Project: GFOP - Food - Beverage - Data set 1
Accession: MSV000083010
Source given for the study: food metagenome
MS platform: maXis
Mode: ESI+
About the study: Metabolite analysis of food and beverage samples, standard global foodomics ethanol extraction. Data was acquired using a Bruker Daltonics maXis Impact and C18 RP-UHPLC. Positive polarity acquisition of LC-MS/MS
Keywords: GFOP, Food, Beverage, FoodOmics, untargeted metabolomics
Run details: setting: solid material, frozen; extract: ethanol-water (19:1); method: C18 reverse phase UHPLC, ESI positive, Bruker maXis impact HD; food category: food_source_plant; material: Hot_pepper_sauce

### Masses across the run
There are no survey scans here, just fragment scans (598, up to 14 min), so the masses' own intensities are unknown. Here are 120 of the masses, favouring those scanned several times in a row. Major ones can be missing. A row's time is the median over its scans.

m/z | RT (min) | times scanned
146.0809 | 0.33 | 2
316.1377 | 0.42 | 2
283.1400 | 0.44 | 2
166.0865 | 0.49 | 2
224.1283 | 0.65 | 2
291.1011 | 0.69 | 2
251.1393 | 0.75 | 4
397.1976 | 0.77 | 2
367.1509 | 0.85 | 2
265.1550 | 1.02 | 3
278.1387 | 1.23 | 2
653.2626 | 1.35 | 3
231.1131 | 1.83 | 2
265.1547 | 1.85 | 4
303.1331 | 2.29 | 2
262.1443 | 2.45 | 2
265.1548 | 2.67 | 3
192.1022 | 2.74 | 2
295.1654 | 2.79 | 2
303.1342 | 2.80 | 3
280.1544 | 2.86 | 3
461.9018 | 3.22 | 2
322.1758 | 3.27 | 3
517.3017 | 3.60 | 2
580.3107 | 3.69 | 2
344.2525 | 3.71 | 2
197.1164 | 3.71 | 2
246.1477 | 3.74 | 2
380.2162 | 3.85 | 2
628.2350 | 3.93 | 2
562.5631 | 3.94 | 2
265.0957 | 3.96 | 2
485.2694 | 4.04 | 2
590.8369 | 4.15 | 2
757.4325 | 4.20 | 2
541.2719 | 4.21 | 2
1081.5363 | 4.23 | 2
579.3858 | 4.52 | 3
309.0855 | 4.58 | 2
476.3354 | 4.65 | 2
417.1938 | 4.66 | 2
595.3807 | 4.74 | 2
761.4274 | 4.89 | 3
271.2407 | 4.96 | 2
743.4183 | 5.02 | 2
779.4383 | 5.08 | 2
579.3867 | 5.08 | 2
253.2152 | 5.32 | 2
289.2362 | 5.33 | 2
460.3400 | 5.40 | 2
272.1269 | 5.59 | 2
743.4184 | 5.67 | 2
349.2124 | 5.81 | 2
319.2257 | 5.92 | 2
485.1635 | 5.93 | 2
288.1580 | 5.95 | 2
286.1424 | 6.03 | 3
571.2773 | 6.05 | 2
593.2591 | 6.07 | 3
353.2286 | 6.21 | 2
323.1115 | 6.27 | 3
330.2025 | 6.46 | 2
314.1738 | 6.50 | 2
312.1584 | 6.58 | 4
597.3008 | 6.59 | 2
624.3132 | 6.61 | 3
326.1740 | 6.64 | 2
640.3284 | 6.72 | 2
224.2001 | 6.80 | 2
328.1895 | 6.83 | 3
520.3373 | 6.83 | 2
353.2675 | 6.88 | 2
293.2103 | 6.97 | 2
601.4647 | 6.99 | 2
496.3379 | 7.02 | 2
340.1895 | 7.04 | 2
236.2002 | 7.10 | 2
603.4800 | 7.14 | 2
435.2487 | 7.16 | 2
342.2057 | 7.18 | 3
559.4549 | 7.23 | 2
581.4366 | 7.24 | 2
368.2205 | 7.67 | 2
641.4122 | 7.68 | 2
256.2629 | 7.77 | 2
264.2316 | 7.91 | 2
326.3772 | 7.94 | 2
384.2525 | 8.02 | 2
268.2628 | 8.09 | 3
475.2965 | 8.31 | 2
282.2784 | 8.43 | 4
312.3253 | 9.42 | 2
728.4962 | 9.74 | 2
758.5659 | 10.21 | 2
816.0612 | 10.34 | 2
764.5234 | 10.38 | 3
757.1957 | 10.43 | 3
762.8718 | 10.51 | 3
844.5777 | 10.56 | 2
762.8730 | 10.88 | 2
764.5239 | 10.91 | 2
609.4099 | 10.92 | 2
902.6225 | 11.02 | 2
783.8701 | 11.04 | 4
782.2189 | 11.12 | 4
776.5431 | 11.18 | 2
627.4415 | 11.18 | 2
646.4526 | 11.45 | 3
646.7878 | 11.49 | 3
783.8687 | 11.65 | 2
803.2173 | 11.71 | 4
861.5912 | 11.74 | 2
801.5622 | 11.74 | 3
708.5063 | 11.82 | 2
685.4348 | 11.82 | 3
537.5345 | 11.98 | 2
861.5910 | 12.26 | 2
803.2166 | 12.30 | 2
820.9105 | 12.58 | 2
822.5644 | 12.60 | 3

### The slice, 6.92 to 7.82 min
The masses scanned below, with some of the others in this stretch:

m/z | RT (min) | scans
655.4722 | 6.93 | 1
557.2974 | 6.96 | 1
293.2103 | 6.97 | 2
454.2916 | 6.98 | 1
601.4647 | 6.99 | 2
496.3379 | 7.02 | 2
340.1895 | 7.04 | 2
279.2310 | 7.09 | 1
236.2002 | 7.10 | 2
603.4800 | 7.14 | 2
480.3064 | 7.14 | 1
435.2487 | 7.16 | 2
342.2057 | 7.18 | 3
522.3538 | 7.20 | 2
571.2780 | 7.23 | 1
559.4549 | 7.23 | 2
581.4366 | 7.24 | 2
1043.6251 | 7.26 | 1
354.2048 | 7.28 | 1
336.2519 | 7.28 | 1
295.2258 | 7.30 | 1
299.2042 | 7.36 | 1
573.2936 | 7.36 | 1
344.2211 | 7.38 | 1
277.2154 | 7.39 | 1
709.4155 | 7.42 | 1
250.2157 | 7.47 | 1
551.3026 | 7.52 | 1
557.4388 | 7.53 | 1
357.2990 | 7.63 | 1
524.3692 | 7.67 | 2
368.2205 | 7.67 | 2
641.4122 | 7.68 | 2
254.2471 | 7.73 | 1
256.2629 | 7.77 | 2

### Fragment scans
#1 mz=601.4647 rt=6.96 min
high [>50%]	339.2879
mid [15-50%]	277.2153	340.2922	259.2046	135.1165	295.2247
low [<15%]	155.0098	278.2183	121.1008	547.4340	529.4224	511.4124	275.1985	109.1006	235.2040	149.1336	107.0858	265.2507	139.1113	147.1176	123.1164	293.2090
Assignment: C34H65O8+; most likely C34H64O8 as [M+H]+. No structure assigned. Confidence 0.88.
Peak assignments: 107.0858 C8H11+; 109.1006 C8H13+; 121.1008 C9H13+; 123.1164 C9H15+; 135.1165 C10H15+; 139.1113 C9H15O+; 235.2040 C16H27O+; 259.2046 C18H27O+; 265.2507 C18H33O+; 275.1985 C18H27O2+; 277.2153 C18H29O2+; 293.2090 C18H29O3+; 295.2247 C18H31O3+; 339.2879 C21H39O3+; 511.4124 C34H55O3+; 529.4224 C34H57O4+; 547.4340 C34H59O5+ (loss of 3 H2O)

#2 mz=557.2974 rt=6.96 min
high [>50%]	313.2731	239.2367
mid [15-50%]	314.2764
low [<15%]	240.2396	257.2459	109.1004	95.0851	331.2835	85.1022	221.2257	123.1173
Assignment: Tentatively the lipid SQMG 16:0 (C25H48O11S, [M+H]+). Confidence 0.66.
Peak assignments: 95.0851 C7H11+; 109.1004 C8H13+; 123.1173 C9H15+; 221.2257 C16H29+; 239.2367 C16H31O+; 257.2459 C16H33O2+; 313.2731 C19H37O3+; 331.2835 C19H39O4+

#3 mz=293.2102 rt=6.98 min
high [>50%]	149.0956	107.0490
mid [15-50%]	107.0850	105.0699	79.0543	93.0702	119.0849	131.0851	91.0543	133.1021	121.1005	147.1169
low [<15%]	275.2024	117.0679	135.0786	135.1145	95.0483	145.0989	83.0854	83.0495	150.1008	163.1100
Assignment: The ion is C18H29O3+. Confidence 1.00.
Peak assignments: 79.0543 C6H7+; 83.0495 C5H7O+; 83.0854 C6H11+; 91.0543 C7H7+; 93.0702 C7H9+; 95.0483 C6H7O+; 105.0699 C8H9+; 107.0490 C7H7O+; 107.0850 C8H11+; 119.0849 C9H11+; 121.1005 C9H13+; 131.0851 C10H11+; 147.1169 C11H15+; 149.0956 C10H13O+

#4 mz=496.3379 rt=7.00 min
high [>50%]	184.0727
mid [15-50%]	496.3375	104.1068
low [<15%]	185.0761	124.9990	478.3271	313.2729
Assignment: Level 3: LPC 16:0 | C24H50NO7P | [M+H]+. The spectrum gives chain length, not branching or attachment site.
Peak assignments: 104.1068 C5H14NO+; 124.9990 C2H6O4P+; 184.0727 C5H15NO4P+; 313.2729 C19H37O3+; 478.3271 C24H49NO6P+ (loss of H2O); 496.3375 precursor

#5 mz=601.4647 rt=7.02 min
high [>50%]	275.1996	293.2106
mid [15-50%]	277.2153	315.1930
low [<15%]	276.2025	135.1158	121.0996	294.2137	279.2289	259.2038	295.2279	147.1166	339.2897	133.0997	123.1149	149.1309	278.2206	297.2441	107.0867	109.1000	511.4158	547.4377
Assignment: C34H65O8+; most likely C34H64O8 as [M+H]+. No structure assigned. A better scan would help confirm this. Confidence 0.84.
Peak assignments: 109.1000 C8H13+; 135.1158 C10H15+; 147.1166 C11H15+; 259.2038 C18H27O+; 275.1996 C18H27O2+; 277.2153 C18H29O2+; 293.2106 C18H29O3+; 315.1930 C20H27O3+; 339.2897 C21H39O3+; 511.4158 C34H55O3+

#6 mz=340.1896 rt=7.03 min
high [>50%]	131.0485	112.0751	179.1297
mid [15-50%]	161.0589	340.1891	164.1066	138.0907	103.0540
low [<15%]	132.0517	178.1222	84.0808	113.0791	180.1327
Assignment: The ion is C21H26NO3+. Confidence 0.99.
Peak assignments: 84.0808 C5H10N+; 103.0540 C8H7+; 112.0751 C6H10NO+; 131.0485 C9H7O+; 138.0907 C8H12NO+; 161.0589 C10H9O2+; 164.1066 C10H14NO+; 178.1222 C11H16NO+; 179.1297 C11H17NO+•; 340.1891 precursor

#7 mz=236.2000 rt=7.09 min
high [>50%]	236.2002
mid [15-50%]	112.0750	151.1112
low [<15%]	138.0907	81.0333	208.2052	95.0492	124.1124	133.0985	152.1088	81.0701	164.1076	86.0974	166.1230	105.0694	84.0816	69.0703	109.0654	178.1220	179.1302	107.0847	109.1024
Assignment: Probably FA 10:2 amide of piperidine, C15H25NO, as [M+H]+. Confidence 0.76.
Peak assignments: 69.0703 C5H9+; 81.0333 C5H5O+; 81.0701 C6H9+; 95.0492 C6H7O+; 105.0694 C8H9+; 107.0847 C8H11+; 109.0654 C7H9O+; 112.0750 C6H10NO+; 124.1124 C8H14N+; 138.0907 C8H12NO+ (loss of C7H14); 151.1112 C10H15O+ (loss of C5H11N); 166.1230 C10H16NO+ (loss of C5H10); 178.1220 C11H16NO+ (loss of C4H10); 179.1302 C11H17NO+•; 208.2052 C14H26N+ (loss of CO); 236.2002 precursor

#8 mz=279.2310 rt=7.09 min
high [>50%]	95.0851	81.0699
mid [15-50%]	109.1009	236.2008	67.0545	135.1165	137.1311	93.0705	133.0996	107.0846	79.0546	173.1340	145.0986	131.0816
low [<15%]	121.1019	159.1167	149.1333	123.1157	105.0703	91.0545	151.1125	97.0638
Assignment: Probably FA 18:3, C18H30O2, as [M+H]+. Confidence 0.80.
Peak assignments: 67.0545 C5H7+; 79.0546 C6H7+; 81.0699 C6H9+; 91.0545 C7H7+; 93.0705 C7H9+; 95.0851 C7H11+; 97.0638 C6H9O+; 105.0703 C8H9+; 107.0846 C8H11+; 109.1009 C8H13+; 123.1157 C9H15+; 135.1165 C10H15+

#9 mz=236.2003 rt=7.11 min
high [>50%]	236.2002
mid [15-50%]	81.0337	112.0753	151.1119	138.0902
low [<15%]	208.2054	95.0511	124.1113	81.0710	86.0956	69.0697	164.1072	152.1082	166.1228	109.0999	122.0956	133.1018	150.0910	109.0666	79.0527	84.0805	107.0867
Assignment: Probably FA 10:2 amide of piperidine, C15H25NO, as [M+H]+. Confidence 0.76.
Peak assignments: 69.0697 C5H9+; 81.0337 C5H5O+; 84.0805 C5H10N+; 86.0956 C5H12N+; 109.0999 C8H13+; 112.0753 C6H10NO+; 122.0956 C8H12N+; 124.1113 C8H14N+; 138.0902 C8H12NO+ (loss of C7H14); 150.0910 C9H12NO+ (loss of C6H14); 151.1119 C10H15O+ (loss of C5H11N); 164.1072 C10H14NO+ (loss of C5H12); 166.1228 C10H16NO+ (loss of C5H10); 208.2054 C14H26N+ (loss of CO); 236.2002 precursor

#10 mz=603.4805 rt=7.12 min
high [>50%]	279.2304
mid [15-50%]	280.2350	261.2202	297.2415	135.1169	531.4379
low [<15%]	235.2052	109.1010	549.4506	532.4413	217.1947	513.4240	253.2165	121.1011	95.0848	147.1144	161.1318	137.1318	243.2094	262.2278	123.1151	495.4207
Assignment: C34H67O8+; most likely C34H66O8 as [M+H]+. No structure assigned. Confidence 0.77.
Peak assignments: 95.0848 C7H11+; 109.1010 C8H13+; 121.1011 C9H13+; 135.1169 C10H15+; 137.1318 C10H17+; 161.1318 C12H17+; 217.1947 C16H25+; 235.2052 C16H27O+; 243.2094 C18H27+; 253.2165 C16H29O2+; 261.2202 C18H29O+; 279.2304 C18H31O2+; 297.2415 C18H33O3+; 531.4379 C34H59O4+; 549.4506 C34H61O5+ (loss of 3 H2O)

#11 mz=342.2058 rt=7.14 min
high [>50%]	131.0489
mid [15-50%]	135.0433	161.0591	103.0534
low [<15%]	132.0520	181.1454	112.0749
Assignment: The ion is C21H28NO3+. Confidence 1.00. Likely class: Benzodioxoles.
Peak assignments: 103.0534 C8H7+; 112.0749 C6H10NO+; 131.0489 C9H7O+; 135.0433 C8H7O2+; 161.0591 C10H9O2+

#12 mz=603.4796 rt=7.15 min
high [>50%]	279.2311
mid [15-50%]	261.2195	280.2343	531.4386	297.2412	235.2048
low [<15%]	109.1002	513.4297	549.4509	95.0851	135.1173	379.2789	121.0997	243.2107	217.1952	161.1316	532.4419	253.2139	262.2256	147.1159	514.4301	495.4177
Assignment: C34H67O8+; most likely C34H66O8 as [M+H]+. No structure assigned. Confidence 0.77.
Peak assignments: 95.0851 C7H11+; 109.1002 C8H13+; 135.1173 C10H15+; 147.1159 C11H15+; 161.1316 C12H17+; 217.1952 C16H25+; 235.2048 C16H27O+; 243.2107 C18H27+; 261.2195 C18H29O+; 279.2311 C18H31O2+; 297.2412 C18H33O3+; 513.4297 C34H57O3+; 531.4386 C34H59O4+; 549.4509 C34H61O5+ (loss of 3 H2O)

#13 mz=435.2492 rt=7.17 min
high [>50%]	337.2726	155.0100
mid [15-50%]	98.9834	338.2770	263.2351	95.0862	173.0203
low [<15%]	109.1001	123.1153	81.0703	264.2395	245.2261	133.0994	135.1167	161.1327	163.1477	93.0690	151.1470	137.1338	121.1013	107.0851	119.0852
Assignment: Tentatively the lipid LPA 18:2 (C21H39O7P, [M+H]+). Confidence 0.58.
Peak assignments: 81.0703 C6H9+; 93.0690 C7H9+; 95.0862 C7H11+; 98.9834 H4O4P+; 107.0851 C8H11+; 109.1001 C8H13+; 119.0852 C9H11+; 121.1013 C9H13+; 135.1167 C10H15+; 151.1470 C11H19+; 155.0100 C3H8O5P+; 161.1327 C12H17+; 163.1477 C12H19+; 173.0203 C3H10O6P+; 245.2261 C18H29+; 263.2351 C18H31O+; 337.2726 C21H37O3+ (loss of H3PO4)

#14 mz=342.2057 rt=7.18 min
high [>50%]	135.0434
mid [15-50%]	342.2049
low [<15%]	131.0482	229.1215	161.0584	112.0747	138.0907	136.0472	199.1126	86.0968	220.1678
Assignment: [M+H]+ of Pipernonaline (C21H27NO3); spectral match. O=C(C=CCCCCC=Cc1ccc2c(c1)OCO2)N1CCCCC1.
Peak assignments: 86.0968 C5H12N+; 112.0747 C6H10NO+; 131.0482 C9H7O+; 135.0434 C8H7O2+; 138.0907 C8H12NO+; 161.0584 C10H9O2+; 220.1678 C14H22NO+; 229.1215 C15H17O2+; 342.2049 precursor

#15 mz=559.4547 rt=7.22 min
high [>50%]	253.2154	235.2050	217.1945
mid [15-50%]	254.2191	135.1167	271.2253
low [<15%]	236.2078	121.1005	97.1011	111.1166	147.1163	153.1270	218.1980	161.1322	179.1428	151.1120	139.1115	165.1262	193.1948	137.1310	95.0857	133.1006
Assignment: Ion formula probably C32H63O7+. Confidence 0.53.
Possible structures for C32H62O7 [M+H]+ (probability): O=C(O)CCCCCCCCC(O)CCCCCCOC(=O)CCCCCCCCC(O)CCCCCCO 7%; O=C(O)CCCCCCCCC(CCCCCCO)OC(=O)CCCCCCCCC(O)CCCCCCO 6%; other 87%
Peak assignments: 95.0857 C7H11+; 97.1011 C7H13+; 111.1166 C8H15+; 121.1005 C9H13+; 133.1006 C10H13+; 135.1167 C10H15+; 139.1115 C9H15O+; 147.1163 C11H15+; 151.1120 C10H15O+; 153.1270 C10H17O+; 161.1322 C12H17+; 165.1262 C11H17O+; 179.1428 C12H19O+; 193.1948 C14H25+; 217.1945 C16H25+; 235.2050 C16H27O+; 253.2154 C16H29O2+; 271.2253 C16H31O3+

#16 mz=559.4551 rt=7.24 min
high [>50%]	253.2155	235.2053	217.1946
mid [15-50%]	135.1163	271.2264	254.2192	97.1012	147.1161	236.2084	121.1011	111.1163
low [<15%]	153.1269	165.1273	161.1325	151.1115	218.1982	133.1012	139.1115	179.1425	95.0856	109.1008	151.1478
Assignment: Ion formula probably C32H63O7+. Confidence 0.53.
Possible structures for C32H62O7 [M+H]+ (probability): O=C(O)CCCCCCCCC(O)CCCCCCOC(=O)CCCCCCCCC(O)CCCCCCO 7%; O=C(O)CCCCCCCCC(CCCCCCO)OC(=O)CCCCCCCCC(O)CCCCCCO 6%; other 87%
Peak assignments: 95.0856 C7H11+; 97.1012 C7H13+; 109.1008 C8H13+; 111.1163 C8H15+; 121.1011 C9H13+; 133.1012 C10H13+; 135.1163 C10H15+; 139.1115 C9H15O+; 147.1161 C11H15+; 151.1115 C10H15O+; 151.1478 C11H19+; 153.1269 C10H17O+; 161.1325 C12H17+; 165.1273 C11H17O+; 179.1425 C12H19O+; 217.1946 C16H25+; 235.2053 C16H27O+; 253.2155 C16H29O2+; 271.2264 C16H31O3+

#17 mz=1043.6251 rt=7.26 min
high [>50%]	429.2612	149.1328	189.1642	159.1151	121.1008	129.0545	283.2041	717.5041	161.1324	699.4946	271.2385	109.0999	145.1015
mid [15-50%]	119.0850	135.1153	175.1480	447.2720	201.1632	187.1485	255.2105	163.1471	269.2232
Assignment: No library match. No formula scored well. Small ions: 163.1471 C12H19+, 161.1324 C12H17+, 149.1328 C11H17+, 145.1015 C11H13+, 129.0545 C6H9O3+, 121.1008 C9H13+, 119.0850 C9H11+.

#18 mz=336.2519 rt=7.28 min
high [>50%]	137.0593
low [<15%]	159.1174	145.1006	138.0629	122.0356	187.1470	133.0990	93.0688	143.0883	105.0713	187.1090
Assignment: The ion is C20H34NO3+. Confidence 1.00.
Peak assignments: 93.0688 C7H9+; 137.0593 C8H9O2+; 145.1006 C11H13+; 187.1470 C14H19+

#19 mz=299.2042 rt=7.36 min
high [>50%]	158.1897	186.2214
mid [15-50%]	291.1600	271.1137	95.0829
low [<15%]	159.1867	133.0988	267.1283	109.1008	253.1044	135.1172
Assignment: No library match. No formula scored well. Small ions: 135.1172 C10H15+, 109.1008 C8H13+.

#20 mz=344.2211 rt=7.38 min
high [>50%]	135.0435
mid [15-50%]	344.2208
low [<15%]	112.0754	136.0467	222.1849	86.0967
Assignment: [M+H]+, C21H29NO3, C(=Cc1ccc2c(c1)OCO2)CCCCCCC(=O)N1CCCCC1, Piperolein B [level 2].
Peak assignments: 86.0967 C5H12N+; 112.0754 C6H10NO+; 135.0435 C8H7O2+; 222.1849 C14H24NO+; 344.2208 precursor

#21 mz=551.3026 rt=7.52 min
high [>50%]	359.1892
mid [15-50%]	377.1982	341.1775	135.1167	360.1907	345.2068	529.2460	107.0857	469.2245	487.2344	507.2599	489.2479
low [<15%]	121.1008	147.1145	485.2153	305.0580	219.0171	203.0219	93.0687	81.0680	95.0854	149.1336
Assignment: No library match. No formula scored well. Small ions: 135.1167 C10H15+, 121.1008 C9H13+, 107.0857 C8H11+, 95.0854 C7H11+, 93.0687 C7H9+.

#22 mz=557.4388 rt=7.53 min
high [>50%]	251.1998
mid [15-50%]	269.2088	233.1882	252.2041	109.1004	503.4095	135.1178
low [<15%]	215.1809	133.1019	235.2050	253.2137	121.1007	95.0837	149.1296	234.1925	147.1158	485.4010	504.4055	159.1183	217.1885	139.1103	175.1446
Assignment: Ion formula probably C32H61O7+. Confidence 0.70.
Peak assignments: 109.1004 C8H13+; 121.1007 C9H13+; 147.1158 C11H15+; 233.1882 C16H25O+; 235.2050 C16H27O+; 251.1998 C16H27O2+; 269.2088 C16H29O3+; 503.4095 C32H55O4+ (loss of 3 H2O)

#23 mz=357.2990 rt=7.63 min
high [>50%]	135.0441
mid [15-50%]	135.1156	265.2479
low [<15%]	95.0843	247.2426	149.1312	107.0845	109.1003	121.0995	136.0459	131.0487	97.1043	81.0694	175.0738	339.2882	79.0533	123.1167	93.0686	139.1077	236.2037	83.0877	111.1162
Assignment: The ion is C21H41O4+.

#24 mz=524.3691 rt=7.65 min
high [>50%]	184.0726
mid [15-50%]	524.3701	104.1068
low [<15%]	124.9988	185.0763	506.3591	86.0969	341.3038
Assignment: Lipid: LPC 18:0 (C26H54NO7P, [M+H]+). Branching and the place of the chain on the backbone are not determined.
Peak assignments: 86.0969 C5H12N+; 104.1068 C5H14NO+; 124.9988 C2H6O4P+; 184.0726 C5H15NO4P+; 341.3038 C21H41O3+; 506.3591 C26H53NO6P+ (loss of H2O); 524.3701 precursor

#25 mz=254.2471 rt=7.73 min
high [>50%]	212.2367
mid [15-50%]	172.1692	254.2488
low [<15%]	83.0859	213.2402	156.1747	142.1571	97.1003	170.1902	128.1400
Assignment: C16H32NO+; most likely C16H31NO as [M+H]+. No structure assigned. Confidence 0.72.
Peak assignments: 83.0859 C6H11+; 97.1003 C7H13+; 156.1747 C10H22N+ (loss of C6H10O); 170.1902 C11H24N+ (loss of C5H8O); 172.1692 C10H22NO+ (loss of C6H10); 212.2367 C14H30N+ (loss of C2H2O); 254.2488 precursor

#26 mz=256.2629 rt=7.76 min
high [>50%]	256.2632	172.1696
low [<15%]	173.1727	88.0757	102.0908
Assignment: Tentatively N-hexyldecanamide, CCCCCCCCCC(=O)NCCCCCC (C16H33NO, [M+H]+). Confidence 0.70. Likely class: Fatty Acyls.
Possible structures for C16H33NO [M+H]+ (probability): N-hexyldecanamide, CCCCCCCCCC(=O)NCCCCCC 70%; other 30%
Peak assignments: 88.0757 C4H10NO+; 102.0908 C5H12NO+; 172.1696 C10H22NO+ (loss of C6H12); 256.2632 precursor

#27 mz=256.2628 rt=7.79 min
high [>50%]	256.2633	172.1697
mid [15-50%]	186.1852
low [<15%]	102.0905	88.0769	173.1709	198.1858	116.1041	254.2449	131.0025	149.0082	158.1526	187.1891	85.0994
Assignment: Tentatively N-hexyldecanamide, CCCCCCCCCC(=O)NCCCCCC (C16H33NO, [M+H]+). Confidence 0.67.
Possible structures for C16H33NO [M+H]+ (probability): N-hexyldecanamide, CCCCCCCCCC(=O)NCCCCCC 67%; other 33%
Peak assignments: 102.0905 C5H12NO+; 158.1526 C9H20NO+ (loss of C7H14); 172.1697 C10H22NO+ (loss of C6H12); 186.1852 C11H24NO+ (loss of C5H10); 256.2633 precursor

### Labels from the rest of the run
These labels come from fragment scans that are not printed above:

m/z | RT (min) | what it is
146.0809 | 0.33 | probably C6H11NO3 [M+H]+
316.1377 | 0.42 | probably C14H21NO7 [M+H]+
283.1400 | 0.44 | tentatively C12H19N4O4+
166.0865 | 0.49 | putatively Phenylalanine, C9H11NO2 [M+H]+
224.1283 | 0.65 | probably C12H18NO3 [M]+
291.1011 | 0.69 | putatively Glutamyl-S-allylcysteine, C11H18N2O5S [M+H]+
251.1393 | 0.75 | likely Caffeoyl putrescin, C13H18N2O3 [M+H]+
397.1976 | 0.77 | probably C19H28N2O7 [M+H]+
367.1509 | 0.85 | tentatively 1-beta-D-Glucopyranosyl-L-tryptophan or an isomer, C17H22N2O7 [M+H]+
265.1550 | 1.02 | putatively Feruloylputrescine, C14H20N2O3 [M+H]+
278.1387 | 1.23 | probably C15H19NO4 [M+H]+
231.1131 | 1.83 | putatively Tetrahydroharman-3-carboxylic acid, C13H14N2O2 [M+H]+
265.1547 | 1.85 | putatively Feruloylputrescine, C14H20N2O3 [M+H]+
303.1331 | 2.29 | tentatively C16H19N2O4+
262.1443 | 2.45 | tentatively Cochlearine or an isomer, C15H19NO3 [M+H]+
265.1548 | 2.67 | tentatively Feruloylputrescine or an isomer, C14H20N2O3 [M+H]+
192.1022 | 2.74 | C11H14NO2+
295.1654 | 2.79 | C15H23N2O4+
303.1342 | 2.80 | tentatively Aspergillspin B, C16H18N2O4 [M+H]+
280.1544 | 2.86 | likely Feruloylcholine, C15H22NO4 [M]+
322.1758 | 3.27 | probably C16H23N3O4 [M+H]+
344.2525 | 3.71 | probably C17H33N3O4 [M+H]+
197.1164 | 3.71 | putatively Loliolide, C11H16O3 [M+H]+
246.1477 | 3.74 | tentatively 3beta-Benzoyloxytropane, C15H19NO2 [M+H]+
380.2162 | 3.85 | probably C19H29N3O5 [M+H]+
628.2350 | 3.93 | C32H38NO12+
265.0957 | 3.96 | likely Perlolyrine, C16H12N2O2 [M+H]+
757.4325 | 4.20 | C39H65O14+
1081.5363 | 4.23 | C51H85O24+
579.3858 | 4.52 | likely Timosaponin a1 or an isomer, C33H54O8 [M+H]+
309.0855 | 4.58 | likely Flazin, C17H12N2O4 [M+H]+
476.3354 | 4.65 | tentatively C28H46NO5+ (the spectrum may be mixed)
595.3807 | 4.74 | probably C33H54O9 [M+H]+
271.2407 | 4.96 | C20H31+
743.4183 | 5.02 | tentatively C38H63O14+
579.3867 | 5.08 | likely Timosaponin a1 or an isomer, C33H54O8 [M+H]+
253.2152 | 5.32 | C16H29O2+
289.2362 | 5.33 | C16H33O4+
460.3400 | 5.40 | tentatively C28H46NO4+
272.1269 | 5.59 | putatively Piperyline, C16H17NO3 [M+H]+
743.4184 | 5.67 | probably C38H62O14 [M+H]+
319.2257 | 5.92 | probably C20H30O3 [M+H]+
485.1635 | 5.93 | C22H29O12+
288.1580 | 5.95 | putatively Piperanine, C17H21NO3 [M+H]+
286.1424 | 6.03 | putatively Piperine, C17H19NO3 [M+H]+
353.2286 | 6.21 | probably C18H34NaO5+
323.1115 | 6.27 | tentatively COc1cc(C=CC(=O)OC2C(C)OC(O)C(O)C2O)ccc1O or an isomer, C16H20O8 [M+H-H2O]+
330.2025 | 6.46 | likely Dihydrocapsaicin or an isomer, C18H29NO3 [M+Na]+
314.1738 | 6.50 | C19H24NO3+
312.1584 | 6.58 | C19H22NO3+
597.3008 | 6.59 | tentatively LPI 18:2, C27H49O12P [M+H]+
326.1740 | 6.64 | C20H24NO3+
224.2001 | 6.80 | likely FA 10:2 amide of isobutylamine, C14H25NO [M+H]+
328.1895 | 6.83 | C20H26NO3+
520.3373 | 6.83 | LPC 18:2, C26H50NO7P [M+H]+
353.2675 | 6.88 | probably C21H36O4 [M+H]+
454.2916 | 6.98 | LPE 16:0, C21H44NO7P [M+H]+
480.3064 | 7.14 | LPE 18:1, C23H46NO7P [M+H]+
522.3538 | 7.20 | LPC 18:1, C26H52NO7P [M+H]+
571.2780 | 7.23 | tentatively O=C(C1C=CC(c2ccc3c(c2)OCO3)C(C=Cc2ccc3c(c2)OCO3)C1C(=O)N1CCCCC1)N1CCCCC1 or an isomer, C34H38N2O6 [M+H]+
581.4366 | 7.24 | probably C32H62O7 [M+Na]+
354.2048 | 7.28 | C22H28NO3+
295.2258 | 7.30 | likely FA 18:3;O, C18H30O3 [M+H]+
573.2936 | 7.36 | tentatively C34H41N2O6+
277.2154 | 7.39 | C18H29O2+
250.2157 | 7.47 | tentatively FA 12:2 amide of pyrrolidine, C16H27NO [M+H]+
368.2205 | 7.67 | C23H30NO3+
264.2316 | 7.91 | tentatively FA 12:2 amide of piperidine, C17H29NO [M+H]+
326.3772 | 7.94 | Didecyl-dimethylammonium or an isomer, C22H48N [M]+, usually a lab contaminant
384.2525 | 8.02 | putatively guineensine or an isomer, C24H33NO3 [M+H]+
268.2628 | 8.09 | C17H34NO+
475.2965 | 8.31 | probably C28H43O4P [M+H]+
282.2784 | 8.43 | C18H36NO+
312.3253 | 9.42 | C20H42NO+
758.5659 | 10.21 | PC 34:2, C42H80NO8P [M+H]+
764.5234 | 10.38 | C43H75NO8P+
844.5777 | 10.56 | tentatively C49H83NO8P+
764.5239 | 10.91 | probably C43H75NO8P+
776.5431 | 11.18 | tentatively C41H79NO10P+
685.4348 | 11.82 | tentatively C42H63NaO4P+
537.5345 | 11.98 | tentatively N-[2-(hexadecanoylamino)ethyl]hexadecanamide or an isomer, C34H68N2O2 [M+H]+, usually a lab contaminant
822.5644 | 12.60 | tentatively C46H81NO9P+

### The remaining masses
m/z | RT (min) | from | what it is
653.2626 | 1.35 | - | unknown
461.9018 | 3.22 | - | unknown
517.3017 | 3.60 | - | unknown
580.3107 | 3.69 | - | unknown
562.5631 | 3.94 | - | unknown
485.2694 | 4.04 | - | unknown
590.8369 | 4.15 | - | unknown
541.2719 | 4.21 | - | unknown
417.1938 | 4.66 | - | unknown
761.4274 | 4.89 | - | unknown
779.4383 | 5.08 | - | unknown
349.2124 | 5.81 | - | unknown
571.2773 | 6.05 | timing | probably [2M+H]+ of the molecule that gives 286.1424 (putatively Piperine)
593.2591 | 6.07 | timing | probably [2M+Na]+ of the molecule that gives 286.1424 (putatively Piperine)
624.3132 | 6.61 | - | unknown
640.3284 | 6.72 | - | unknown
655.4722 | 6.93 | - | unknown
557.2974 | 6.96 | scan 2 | tentatively SQMG 16:0, C25H48O11S [M+H]+
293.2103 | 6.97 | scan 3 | C18H29O3+
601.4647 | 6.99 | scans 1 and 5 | probably C34H64O8 [M+H]+
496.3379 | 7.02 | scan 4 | LPC 16:0, C24H50NO7P [M+H]+
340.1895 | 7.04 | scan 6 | C21H26NO3+
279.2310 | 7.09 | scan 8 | likely FA 18:3, C18H30O2 [M+H]+
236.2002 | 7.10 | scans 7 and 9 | likely FA 10:2 amide of piperidine, C15H25NO [M+H]+
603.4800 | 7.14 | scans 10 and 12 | probably C34H66O8 [M+H]+
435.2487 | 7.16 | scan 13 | tentatively LPA 18:2, C21H39O7P [M+H]+
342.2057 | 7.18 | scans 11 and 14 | putatively Pipernonaline, C21H27NO3 [M+H]+
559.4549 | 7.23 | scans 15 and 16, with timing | probably [M+H]+ of the molecule that gives 581.4366 (C32H62O7)
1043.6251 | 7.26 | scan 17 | unknown
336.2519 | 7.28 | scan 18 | C20H34NO3+
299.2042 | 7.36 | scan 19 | unknown
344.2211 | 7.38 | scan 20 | putatively Piperolein B, C21H29NO3 [M+H]+
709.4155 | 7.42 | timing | probably [2M+Na]+ of the molecule that gives 344.2211 (putatively Piperolein B)
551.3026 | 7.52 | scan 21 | unknown
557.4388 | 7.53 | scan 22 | tentatively C32H61O7+
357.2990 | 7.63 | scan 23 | probably C21H41O4+
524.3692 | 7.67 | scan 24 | LPC 18:0, C26H54NO7P [M+H]+
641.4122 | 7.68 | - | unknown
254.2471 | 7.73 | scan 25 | probably C16H31NO [M+H]+
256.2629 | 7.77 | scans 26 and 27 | tentatively N-hexyldecanamide, C16H33NO [M+H]+
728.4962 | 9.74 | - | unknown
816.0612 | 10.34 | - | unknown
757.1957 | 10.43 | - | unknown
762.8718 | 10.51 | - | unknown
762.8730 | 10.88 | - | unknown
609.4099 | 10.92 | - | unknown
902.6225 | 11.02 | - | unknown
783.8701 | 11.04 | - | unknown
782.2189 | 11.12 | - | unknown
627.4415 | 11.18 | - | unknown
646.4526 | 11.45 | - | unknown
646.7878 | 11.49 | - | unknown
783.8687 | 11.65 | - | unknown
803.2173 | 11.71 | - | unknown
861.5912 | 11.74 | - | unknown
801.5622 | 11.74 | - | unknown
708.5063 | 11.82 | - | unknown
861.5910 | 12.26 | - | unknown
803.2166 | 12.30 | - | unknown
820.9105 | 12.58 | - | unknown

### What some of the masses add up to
- At 6.03 min, 3 masses probably come from one molecule, putatively Piperine (C17H19NO3): 286.1424 [M+H]+, 571.2773 [2M+H]+ and 593.2591 [2M+Na]+.
- At 7.24 min, 2 masses probably come from one molecule, C32H62O7: 581.4366 [M+Na]+ and 559.4549 [M+H]+.
- At 7.38 min, 2 masses probably come from one molecule, putatively Piperolein B (C21H29NO3): 344.2211 [M+H]+ and 709.4155 [2M+Na]+.